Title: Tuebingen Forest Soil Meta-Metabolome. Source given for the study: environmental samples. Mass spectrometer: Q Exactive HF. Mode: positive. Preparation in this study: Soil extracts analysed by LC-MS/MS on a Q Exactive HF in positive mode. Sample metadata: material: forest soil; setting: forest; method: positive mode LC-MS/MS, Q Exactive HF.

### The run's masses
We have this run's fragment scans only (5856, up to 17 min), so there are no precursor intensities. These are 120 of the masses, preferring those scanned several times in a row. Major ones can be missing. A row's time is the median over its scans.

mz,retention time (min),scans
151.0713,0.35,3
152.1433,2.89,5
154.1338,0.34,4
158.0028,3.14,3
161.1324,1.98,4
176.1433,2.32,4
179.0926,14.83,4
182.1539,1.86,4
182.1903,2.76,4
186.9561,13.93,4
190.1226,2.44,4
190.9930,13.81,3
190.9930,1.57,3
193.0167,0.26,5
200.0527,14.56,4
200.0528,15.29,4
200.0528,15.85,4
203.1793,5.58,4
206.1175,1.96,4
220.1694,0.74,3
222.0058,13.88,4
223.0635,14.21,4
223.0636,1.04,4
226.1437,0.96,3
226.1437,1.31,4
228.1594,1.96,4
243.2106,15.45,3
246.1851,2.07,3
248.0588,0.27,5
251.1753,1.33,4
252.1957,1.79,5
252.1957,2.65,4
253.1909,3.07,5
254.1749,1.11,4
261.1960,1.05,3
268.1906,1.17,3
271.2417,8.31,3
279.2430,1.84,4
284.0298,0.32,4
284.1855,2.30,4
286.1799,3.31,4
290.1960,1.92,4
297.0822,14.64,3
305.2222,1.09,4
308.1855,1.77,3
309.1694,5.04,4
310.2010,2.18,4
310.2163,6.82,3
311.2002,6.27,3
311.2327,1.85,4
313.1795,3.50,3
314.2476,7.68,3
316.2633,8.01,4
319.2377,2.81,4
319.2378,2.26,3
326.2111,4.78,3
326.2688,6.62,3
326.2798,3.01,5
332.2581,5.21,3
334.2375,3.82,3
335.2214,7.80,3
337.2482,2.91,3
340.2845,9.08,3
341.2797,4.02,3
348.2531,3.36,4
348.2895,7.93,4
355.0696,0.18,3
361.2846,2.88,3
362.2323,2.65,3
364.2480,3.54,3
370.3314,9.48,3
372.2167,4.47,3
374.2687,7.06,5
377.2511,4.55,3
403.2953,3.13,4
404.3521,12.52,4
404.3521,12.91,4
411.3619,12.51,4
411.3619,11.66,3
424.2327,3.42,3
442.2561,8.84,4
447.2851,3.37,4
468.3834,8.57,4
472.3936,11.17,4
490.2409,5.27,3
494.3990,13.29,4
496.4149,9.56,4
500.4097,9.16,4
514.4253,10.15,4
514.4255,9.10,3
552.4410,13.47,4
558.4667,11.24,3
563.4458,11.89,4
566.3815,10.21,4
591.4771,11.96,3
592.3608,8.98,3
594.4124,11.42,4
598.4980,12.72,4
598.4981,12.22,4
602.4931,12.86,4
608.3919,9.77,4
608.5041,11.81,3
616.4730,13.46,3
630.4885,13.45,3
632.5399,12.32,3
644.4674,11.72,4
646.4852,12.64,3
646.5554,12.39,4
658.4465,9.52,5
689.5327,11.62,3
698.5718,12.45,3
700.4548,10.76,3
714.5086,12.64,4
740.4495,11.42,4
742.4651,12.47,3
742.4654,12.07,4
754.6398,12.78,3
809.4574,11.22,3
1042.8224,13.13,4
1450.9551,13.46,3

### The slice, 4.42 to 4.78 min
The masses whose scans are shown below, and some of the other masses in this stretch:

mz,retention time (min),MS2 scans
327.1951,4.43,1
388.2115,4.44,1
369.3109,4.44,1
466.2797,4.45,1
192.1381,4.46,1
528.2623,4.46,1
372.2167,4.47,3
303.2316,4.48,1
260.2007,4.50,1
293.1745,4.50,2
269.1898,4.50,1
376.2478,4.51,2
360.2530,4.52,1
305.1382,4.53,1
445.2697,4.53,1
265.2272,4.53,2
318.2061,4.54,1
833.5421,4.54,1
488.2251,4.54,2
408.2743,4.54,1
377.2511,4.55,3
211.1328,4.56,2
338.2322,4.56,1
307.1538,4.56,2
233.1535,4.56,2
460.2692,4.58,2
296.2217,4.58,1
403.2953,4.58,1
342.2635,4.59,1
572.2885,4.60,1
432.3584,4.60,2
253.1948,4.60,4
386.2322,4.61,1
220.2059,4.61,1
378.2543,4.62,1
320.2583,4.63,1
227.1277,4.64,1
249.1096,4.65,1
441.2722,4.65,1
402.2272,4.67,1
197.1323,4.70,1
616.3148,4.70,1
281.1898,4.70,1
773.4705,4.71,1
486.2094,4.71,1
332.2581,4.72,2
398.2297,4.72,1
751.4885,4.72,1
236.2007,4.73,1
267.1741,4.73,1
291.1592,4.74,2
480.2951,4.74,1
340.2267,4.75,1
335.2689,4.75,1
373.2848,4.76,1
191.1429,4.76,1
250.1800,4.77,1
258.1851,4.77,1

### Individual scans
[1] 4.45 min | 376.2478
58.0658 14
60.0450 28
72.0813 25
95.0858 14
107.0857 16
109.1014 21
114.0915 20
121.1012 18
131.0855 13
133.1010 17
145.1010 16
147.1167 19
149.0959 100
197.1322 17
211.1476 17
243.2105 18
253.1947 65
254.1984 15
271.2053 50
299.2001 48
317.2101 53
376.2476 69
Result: Ion formula C22H34NO4+; adduct and structure open.
Annotated peaks: 58.0658: C3H8N+; 60.0450: C2H6NO+; 72.0813: C4H10N+; 95.0858: C7H11+; 107.0857: C8H11+; 109.1014: C8H13+; 114.0915: C6H12NO+; 149.0959: C10H13O+; 197.1322: C15H17+; 211.1476: C16H19+; 243.2105: C18H27+; 253.1947: C19H25+; 271.2053: C19H27O+; 299.2001: C20H27O2+ (C2H7NO2 lost); 376.2476: precursor

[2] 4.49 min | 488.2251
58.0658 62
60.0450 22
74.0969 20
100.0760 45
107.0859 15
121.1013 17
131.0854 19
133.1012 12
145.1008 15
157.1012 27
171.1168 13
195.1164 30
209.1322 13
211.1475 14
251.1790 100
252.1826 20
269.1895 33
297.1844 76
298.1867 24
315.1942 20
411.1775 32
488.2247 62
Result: Small ions: 107.0859 C8H11+, 100.0760 C5H10NO+, 74.0969 C4H12N+. No confident formula. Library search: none.

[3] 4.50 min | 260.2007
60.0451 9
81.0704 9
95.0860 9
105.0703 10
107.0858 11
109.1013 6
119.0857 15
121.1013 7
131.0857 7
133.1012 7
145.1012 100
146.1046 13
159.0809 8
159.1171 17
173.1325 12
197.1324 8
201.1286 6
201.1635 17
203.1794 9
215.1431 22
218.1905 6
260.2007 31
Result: Ion formula C17H26NO+; adduct and structure open.
Annotated peaks: 60.0451: C2H6NO+; 81.0704: C6H9+; 95.0860: C7H11+; 105.0703: C8H9+; 107.0858: C8H11+; 109.1013: C8H13+; 119.0857: C9H11+; 159.0809: C11H11O+; 197.1324: C15H17+; 201.1635: C15H21+ (C2H5NO lost); 203.1794: C15H23+ (C2H3NO lost); 215.1431: C15H19O+ (C2H7N lost); 218.1905: C15H24N+ (C2H2O lost); 260.2007: precursor

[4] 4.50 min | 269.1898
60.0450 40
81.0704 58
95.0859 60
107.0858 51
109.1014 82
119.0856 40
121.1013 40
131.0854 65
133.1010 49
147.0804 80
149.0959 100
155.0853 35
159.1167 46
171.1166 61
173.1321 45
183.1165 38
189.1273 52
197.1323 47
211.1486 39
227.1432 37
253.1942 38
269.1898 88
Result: Ion formula C19H25O+; adduct and structure open. May be an in-source fragment.
Annotated peaks: 81.0704: C6H9+; 95.0859: C7H11+; 107.0858: C8H11+; 109.1014: C8H13+; 119.0856: C9H11+; 147.0804: C10H11O+; 149.0959: C10H13O+; 155.0853: C12H11+; 183.1165: C14H15+ (C5H10O lost); 189.1273: C13H17O+ (C6H8 lost); 197.1323: C15H17+ (C4H8O lost); 211.1486: C16H19+ (C3H6O lost); 227.1432: C16H19O+ (C3H6 lost); 269.1898: precursor

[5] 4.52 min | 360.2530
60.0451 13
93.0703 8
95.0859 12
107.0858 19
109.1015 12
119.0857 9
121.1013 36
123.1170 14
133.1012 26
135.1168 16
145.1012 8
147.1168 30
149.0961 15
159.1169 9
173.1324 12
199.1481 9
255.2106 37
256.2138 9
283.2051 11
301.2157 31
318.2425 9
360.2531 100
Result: C22H34NO3+; most likely C22H33NO3 as [M+H]+. No structure assigned. Class: Prenol lipids.
Annotated peaks: 60.0451: C2H6NO+; 93.0703: C7H9+; 95.0859: C7H11+; 107.0858: C8H11+; 109.1015: C8H13+; 119.0857: C9H11+; 149.0961: C10H13O+; 199.1481: C15H19+; 255.2106: C19H27+; 283.2051: C20H27O+ (C2H7NO2 lost); 301.2157: C20H29O2+ (C2H5NO lost); 318.2425: C20H32NO2+ (C2H2O lost); 360.2531: precursor

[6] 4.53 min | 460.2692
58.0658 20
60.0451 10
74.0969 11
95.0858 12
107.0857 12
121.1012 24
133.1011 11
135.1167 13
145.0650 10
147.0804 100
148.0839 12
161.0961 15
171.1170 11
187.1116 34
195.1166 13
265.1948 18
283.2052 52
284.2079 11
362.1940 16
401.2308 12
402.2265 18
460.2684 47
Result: Best ion formula, uncertain: C26H38NO6+.
Annotated peaks: 58.0658: C3H8N+; 60.0451: C2H6NO+; 74.0969: C4H12N+; 95.0858: C7H11+; 107.0857: C8H11+; 145.0650: C10H9O+; 147.0804: C10H11O+; 161.0961: C11H13O+; 187.1116: C13H15O+; 195.1166: C15H15+; 265.1948: C20H25+; 283.2052: C20H27O+; 460.2684: precursor

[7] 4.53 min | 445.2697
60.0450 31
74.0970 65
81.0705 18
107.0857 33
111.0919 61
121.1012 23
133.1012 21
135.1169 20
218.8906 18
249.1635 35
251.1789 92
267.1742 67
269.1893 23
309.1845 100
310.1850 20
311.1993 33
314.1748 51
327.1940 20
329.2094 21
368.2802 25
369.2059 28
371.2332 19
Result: Ion formula C25H37N2O5+; adduct and structure open. This ion alone may not settle the call.
Annotated peaks: 60.0450: C2H6NO+; 74.0970: C4H12N+; 81.0705: C6H9+; 107.0857: C8H11+; 111.0919: C6H11N2+; 249.1635: C19H21+; 251.1789: C19H23+; 267.1742: C19H23O+; 269.1893: C19H25O+; 309.1845: C21H25O2+; 314.1748: C19H24NO3+; 369.2059: C23H29O4+ (C2H8N2O lost); 371.2332: C22H31N2O3+ (C3H6O2 lost)

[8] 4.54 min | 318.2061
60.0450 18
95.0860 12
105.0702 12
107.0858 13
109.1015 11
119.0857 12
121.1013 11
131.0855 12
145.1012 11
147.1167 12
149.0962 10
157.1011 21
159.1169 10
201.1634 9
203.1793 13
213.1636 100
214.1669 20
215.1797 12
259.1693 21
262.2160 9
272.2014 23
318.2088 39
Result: Ion formula C19H28NO3+; adduct and structure open.
Annotated peaks: 60.0450: C2H6NO+; 95.0860: C7H11+; 105.0702: C8H9+; 107.0858: C8H11+; 109.1015: C8H13+; 119.0857: C9H11+; 149.0962: C10H13O+; 201.1634: C15H21+; 203.1793: C15H23+; 213.1636: C16H21+; 215.1797: C16H23+; 259.1693: C17H23O2+ (C2H5NO lost); 262.2160: C17H28NO+ (C2O2 lost); 272.2014: C18H26NO+ (CH2O2 lost); 318.2088: precursor

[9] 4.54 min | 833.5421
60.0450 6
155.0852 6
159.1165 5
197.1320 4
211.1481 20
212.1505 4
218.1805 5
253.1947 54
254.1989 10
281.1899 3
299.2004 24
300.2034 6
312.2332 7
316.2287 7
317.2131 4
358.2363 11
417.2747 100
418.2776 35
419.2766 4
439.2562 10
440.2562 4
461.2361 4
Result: The ion at 417.2747 would be the monomer if this is a proton-bound dimer. Small ions: 155.0852 C12H11+. No confident formula. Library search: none.

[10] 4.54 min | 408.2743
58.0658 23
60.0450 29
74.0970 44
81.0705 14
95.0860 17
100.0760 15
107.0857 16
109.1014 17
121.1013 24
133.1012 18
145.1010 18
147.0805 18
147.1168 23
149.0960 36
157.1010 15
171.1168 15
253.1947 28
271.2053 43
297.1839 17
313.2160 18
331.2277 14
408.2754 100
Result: Ion formula C23H38NO5+; adduct and structure open.
Annotated peaks: 81.0705: C6H9+; 95.0860: C7H11+; 107.0857: C8H11+; 109.1014: C8H13+; 147.0805: C10H11O+; 149.0960: C10H13O+; 271.2053: C19H27O+; 313.2160: C21H29O2+; 331.2277: C21H31O3+ (C2H7NO2 lost); 408.2754: precursor

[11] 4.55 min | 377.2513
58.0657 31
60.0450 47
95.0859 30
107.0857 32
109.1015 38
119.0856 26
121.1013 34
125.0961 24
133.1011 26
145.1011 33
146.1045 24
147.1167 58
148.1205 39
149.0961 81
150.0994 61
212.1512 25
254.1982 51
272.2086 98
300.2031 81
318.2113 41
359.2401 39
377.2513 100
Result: Ion formula C22H34NO4+; adduct and structure open. What was isolated is the M+1 isotope of that ion.

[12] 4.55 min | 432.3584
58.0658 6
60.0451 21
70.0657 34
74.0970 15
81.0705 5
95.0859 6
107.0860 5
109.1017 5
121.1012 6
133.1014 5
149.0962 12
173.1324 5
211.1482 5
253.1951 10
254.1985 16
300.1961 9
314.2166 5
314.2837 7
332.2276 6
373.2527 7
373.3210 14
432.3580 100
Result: Small ions: 149.0962 C10H13O+, 109.1017 C8H13+, 107.0860 C8H11+, 95.0859 C7H11+. No confident formula. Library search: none.

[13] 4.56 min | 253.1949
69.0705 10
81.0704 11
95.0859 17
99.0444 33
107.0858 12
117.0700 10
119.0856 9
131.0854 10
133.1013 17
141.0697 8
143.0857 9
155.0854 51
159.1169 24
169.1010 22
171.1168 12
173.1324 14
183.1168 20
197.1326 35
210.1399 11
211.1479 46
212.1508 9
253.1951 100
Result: Ion formula C19H25+; adduct and structure open.
Annotated peaks: 69.0705: C5H9+; 81.0704: C6H9+; 95.0859: C7H11+; 107.0858: C8H11+; 117.0700: C9H9+; 119.0856: C9H11+; 141.0697: C11H9+; 143.0857: C11H11+; 155.0854: C12H11+ (C7H14 lost); 169.1010: C13H13+ (C6H12 lost); 183.1168: C14H15+ (C5H10 lost); 197.1326: C15H17+ (C4H8 lost); 210.1399: C16H18+•; 211.1479: C16H19+ (C3H6 lost); 253.1951: precursor

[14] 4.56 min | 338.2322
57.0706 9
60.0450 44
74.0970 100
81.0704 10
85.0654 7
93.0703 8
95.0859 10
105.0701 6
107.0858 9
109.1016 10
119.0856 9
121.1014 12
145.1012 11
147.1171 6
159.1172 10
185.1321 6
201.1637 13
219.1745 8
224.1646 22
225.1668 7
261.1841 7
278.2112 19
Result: Ion formula C19H32NO4+; adduct and structure open.
Annotated peaks: 57.0706: C4H9+; 60.0450: C2H6NO+; 74.0970: C4H12N+; 81.0704: C6H9+; 85.0654: C5H9O+; 93.0703: C7H9+; 95.0859: C7H11+; 105.0701: C8H9+; 107.0858: C8H11+; 109.1016: C8H13+; 119.0856: C9H11+; 201.1637: C15H21+; 219.1745: C15H23O+; 224.1646: C13H22NO2+; 278.2112: C17H28NO2+ (C2H4O2 lost)

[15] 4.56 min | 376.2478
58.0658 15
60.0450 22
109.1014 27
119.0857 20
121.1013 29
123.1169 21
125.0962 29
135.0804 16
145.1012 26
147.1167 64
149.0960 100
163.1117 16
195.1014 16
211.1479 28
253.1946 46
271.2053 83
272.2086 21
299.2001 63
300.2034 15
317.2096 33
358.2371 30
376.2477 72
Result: Ion formula C22H34NO4+; adduct and structure open. Class: Prenol lipids.
Annotated peaks: 58.0658: C3H8N+; 60.0450: C2H6NO+; 109.1014: C8H13+; 119.0857: C9H11+; 125.0962: C8H13O+; 135.0804: C9H11O+; 149.0960: C10H13O+; 163.1117: C11H15O+; 195.1014: C11H15O3+; 211.1479: C16H19+; 253.1946: C19H25+; 271.2053: C19H27O+; 299.2001: C20H27O2+ (C2H7NO2 lost); 358.2371: C22H32NO3+ (H2O lost); 376.2477: precursor

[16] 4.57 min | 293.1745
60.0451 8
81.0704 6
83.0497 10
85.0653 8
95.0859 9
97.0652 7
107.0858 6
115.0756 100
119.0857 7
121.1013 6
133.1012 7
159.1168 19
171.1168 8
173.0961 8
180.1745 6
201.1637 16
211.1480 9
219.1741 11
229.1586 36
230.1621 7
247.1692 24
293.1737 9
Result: C17H25O4+; most likely C17H24O4 as [M+H]+. No structure assigned.
Chance of each structure for C17H24O4 [M+H]+: Aquilarabietic acid K, CC1(C(=O)O)CCCC2(C)C3CCC(=O)CC3C(=O)CC12, p=14%; COC(=O)C1(C)CCCC2(C)C3CC(=O)OCC3=CCC12, p=4%; other, p=82%
Annotated peaks: 81.0704: C6H9+; 83.0497: C5H7O+; 85.0653: C5H9O+; 95.0859: C7H11+; 97.0652: C6H9O+; 107.0858: C8H11+; 115.0756: C6H11O2+; 119.0857: C9H11+; 173.0961: C12H13O+; 201.1637: C15H21+ (C2H4O4 lost); 211.1480: C16H19+; 219.1741: C15H23O+ (C2H2O3 lost); 229.1586: C16H21O+ (CH2O2 + H2O lost); 247.1692: C16H23O2+ (CH2O2 lost); 293.1737: precursor

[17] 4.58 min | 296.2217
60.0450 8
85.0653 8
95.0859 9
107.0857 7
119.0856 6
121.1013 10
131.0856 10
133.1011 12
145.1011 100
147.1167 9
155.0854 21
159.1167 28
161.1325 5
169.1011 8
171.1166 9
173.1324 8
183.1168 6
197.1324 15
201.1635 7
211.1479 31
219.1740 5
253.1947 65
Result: Ion formula C17H30NO3+; adduct and structure open.
Annotated peaks: 85.0653: C5H9O+; 95.0859: C7H11+; 107.0857: C8H11+; 119.0856: C9H11+; 155.0854: C12H11+; 183.1168: C14H15+; 197.1324: C15H17+; 201.1635: C15H21+; 211.1479: C16H19+; 219.1740: C15H23O+ (C2H7NO2 lost)

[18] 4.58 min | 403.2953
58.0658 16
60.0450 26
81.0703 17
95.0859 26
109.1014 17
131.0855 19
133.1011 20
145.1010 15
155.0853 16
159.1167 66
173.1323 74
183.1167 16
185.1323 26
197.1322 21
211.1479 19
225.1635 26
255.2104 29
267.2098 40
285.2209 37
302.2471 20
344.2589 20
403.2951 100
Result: Ion formula C24H39N2O3+; adduct and structure open. This ion alone may not settle the call.
Annotated peaks: 58.0658: C3H8N+; 60.0450: C2H6NO+; 81.0703: C6H9+; 95.0859: C7H11+; 109.1014: C8H13+; 155.0853: C12H11+; 183.1167: C14H15+; 197.1322: C15H17+; 211.1479: C16H19+; 225.1635: C17H21+; 255.2104: C19H27+; 285.2209: C20H29O+; 344.2589: C22H34NO2+ (C2H5NO lost); 403.2951: precursor

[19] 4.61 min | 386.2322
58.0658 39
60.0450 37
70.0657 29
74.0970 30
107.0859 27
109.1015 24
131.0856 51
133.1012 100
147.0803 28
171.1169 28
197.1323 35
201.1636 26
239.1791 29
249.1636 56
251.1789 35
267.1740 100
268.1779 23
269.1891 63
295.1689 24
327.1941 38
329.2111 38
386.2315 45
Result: Best ion formula, uncertain: C23H32NO4+.
Annotated peaks: 58.0658: C3H8N+; 60.0450: C2H6NO+; 70.0657: C4H8N+; 74.0970: C4H12N+; 107.0859: C8H11+; 109.1015: C8H13+; 147.0803: C10H11O+; 197.1323: C15H17+; 201.1636: C15H21+; 239.1791: C18H23+; 249.1636: C19H21+; 251.1789: C19H23+; 267.1740: C19H23O+; 295.1689: C20H23O2+ (C3H9NO2 lost); 329.2111: C21H29O3+ (C2H3NO lost); 386.2315: precursor

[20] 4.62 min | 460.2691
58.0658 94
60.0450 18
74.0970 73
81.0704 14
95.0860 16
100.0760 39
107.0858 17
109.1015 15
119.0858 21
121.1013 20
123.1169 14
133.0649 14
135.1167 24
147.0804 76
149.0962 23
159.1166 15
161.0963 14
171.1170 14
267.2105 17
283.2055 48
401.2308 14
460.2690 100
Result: Best ion formula, uncertain: C26H38NO6+.
Annotated peaks: 58.0658: C3H8N+; 60.0450: C2H6NO+; 74.0970: C4H12N+; 81.0704: C6H9+; 95.0860: C7H11+; 100.0760: C5H10NO+; 107.0858: C8H11+; 109.1015: C8H13+; 119.0858: C9H11+; 133.0649: C9H9O+; 147.0804: C10H11O+; 149.0962: C10H13O+; 161.0963: C11H13O+; 267.2105: C20H27+; 283.2055: C20H27O+; 460.2690: precursor

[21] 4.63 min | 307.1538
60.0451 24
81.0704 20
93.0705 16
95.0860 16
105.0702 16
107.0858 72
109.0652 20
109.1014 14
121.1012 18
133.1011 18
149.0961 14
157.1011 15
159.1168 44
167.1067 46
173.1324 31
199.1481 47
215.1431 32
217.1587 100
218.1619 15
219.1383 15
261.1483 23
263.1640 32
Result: C17H23O5+; most likely C17H22O5 as [M+H]+. No structure assigned.
Chance of each structure for C17H22O5 [M+H]+: Tenulin, CC1CC2OC(=O)C3(C)C2C(OC3(C)O)C2(C)C(=O)C=CC12, p=34%; CC1CCC23C4C(=O)OC2(C1)OC1OC(=O)C4C1(C)C3(C)C, p=8%; other, p=58%
Annotated peaks: 81.0704: C6H9+; 93.0705: C7H9+; 95.0860: C7H11+; 105.0702: C8H9+; 107.0858: C8H11+; 109.0652: C7H9O+; 109.1014: C8H13+; 149.0961: C10H13O+; 167.1067: C10H15O2+; 199.1481: C15H19+; 215.1431: C15H19O+ (C2H4O4 lost); 217.1587: C15H21O+ (C2H2O4 lost); 219.1383: C14H19O2+ (C3H4O3 lost); 261.1483: C16H21O3+ (CH2O2 lost); 263.1640: C16H23O3+ (CO2 lost)

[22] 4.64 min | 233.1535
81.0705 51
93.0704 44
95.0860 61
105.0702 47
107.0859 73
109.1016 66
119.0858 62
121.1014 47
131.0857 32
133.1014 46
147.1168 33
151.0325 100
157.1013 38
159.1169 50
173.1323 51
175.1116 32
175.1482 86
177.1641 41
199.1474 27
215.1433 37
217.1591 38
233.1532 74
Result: Ion formula C15H21O2+; adduct and structure open.
Annotated peaks: 81.0705: C6H9+; 93.0704: C7H9+; 95.0860: C7H11+; 105.0702: C8H9+; 107.0859: C8H11+; 109.1016: C8H13+; 119.0858: C9H11+; 175.1116: C12H15O+ (C3H6O lost); 175.1482: C13H19+ (C2H2O2 lost); 177.1641: C13H21+ (C2O2 lost); 215.1433: C15H19O+ (H2O lost); 233.1532: precursor

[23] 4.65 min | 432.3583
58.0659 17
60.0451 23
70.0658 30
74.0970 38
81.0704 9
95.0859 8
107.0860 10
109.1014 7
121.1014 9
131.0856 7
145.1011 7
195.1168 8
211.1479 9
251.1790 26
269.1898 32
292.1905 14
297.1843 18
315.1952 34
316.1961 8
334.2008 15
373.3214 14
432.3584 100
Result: Small ions: 109.1014 C8H13+, 107.0860 C8H11+, 95.0859 C7H11+, 81.0704 C6H9+. No confident formula. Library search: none.

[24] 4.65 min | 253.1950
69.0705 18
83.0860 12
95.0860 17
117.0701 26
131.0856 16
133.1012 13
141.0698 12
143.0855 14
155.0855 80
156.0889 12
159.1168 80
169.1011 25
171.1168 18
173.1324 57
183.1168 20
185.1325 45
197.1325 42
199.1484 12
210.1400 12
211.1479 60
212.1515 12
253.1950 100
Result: Ion formula C19H25+; adduct and structure open.
Annotated peaks: 69.0705: C5H9+; 83.0860: C6H11+; 95.0860: C7H11+; 117.0701: C9H9+; 141.0698: C11H9+; 143.0855: C11H11+; 155.0855: C12H11+ (C7H14 lost); 169.1011: C13H13+ (C6H12 lost); 183.1168: C14H15+ (C5H10 lost); 197.1325: C15H17+ (C4H8 lost); 199.1484: C15H19+ (C4H6 lost); 210.1400: C16H18+•; 211.1479: C16H19+ (C3H6 lost); 253.1950: precursor

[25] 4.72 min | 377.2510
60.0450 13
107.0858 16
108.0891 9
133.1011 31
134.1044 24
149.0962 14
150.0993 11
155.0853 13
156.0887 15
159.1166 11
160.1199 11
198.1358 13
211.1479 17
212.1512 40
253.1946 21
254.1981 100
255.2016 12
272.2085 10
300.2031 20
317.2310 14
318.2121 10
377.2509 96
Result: Ion formula C22H34NO4+; adduct and structure open. What was isolated is the M+1 isotope of that ion.

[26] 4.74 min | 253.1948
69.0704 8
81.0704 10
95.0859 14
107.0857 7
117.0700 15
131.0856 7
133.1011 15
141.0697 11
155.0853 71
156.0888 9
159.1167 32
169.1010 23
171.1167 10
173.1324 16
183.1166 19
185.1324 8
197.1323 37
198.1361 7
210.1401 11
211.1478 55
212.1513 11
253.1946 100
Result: Ion formula C19H25+; adduct and structure open.
Annotated peaks: 69.0704: C5H9+; 81.0704: C6H9+; 95.0859: C7H11+; 107.0857: C8H11+; 117.0700: C9H9+; 141.0697: C11H9+; 155.0853: C12H11+ (C7H14 lost); 169.1010: C13H13+ (C6H12 lost); 183.1166: C14H15+ (C5H10 lost); 197.1323: C15H17+ (C4H8 lost); 210.1401: C16H18+•; 211.1478: C16H19+ (C3H6 lost); 253.1946: precursor

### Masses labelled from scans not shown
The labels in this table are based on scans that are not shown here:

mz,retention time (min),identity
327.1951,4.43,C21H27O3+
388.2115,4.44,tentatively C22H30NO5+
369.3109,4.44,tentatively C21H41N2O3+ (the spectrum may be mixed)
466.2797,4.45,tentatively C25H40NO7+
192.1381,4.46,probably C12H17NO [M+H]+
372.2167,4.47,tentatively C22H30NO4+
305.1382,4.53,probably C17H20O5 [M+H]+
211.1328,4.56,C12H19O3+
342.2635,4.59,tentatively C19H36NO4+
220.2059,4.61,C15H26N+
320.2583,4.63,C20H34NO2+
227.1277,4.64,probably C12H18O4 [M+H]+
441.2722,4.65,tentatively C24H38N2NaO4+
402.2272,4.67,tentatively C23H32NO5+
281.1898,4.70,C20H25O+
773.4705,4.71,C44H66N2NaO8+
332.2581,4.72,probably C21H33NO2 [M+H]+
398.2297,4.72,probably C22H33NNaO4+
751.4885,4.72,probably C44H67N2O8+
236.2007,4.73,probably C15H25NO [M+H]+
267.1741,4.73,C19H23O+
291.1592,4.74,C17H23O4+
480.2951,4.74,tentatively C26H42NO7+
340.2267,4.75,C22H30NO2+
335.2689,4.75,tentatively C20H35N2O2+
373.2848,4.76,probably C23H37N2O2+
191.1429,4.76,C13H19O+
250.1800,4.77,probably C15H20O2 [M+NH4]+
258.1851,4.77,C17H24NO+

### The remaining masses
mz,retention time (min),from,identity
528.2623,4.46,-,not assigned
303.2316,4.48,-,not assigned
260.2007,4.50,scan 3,C17H26NO+
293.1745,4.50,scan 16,probably C17H24O4 [M+H]+
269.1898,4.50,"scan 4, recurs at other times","C19H25O+ (perhaps background, or a peak's tail)"
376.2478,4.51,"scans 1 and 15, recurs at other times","C22H34NO4+ (perhaps background, or a peak's tail)"
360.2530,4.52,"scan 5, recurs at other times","probably C22H33NO3 [M+H]+ (perhaps background, or a peak's tail)"
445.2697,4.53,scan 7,probably C25H37N2O5+
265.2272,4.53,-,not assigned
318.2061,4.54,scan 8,C19H28NO3+
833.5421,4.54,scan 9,not assigned
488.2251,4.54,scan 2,not assigned
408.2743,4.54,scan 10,C23H38NO5+
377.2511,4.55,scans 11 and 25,perhaps an isotope peak of C22H34NO4+
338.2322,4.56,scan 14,C19H32NO4+
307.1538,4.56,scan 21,probably C17H22O5 [M+H]+
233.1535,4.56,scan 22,C15H21O2+
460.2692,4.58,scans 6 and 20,tentatively C26H38NO6+
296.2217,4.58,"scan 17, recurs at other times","C17H30NO3+ (perhaps background, or a peak's tail)"
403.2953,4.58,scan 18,probably C24H39N2O3+
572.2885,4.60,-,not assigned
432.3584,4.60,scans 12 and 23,not assigned
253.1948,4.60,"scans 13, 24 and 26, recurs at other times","C19H25+ (perhaps background, or a peak's tail)"
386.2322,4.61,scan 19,tentatively C23H32NO4+
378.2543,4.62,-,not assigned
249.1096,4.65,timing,probably [M+Na]+ of the molecule that gives 227.1277 (C12H18O4)
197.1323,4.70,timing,probably [M+H-2H2O]+ of the molecule that gives 250.1800 (C15H20O2)
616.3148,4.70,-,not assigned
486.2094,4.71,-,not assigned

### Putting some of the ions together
- At 4.64 min, 2 masses probably come from one molecule, C12H18O4: 227.1277 [M+H]+ and 249.1096 [M+Na]+.
- At 4.77 min, 2 masses probably come from one molecule, C15H20O2: 250.1800 [M+NH4]+ and 197.1323 [M+H-2H2O]+.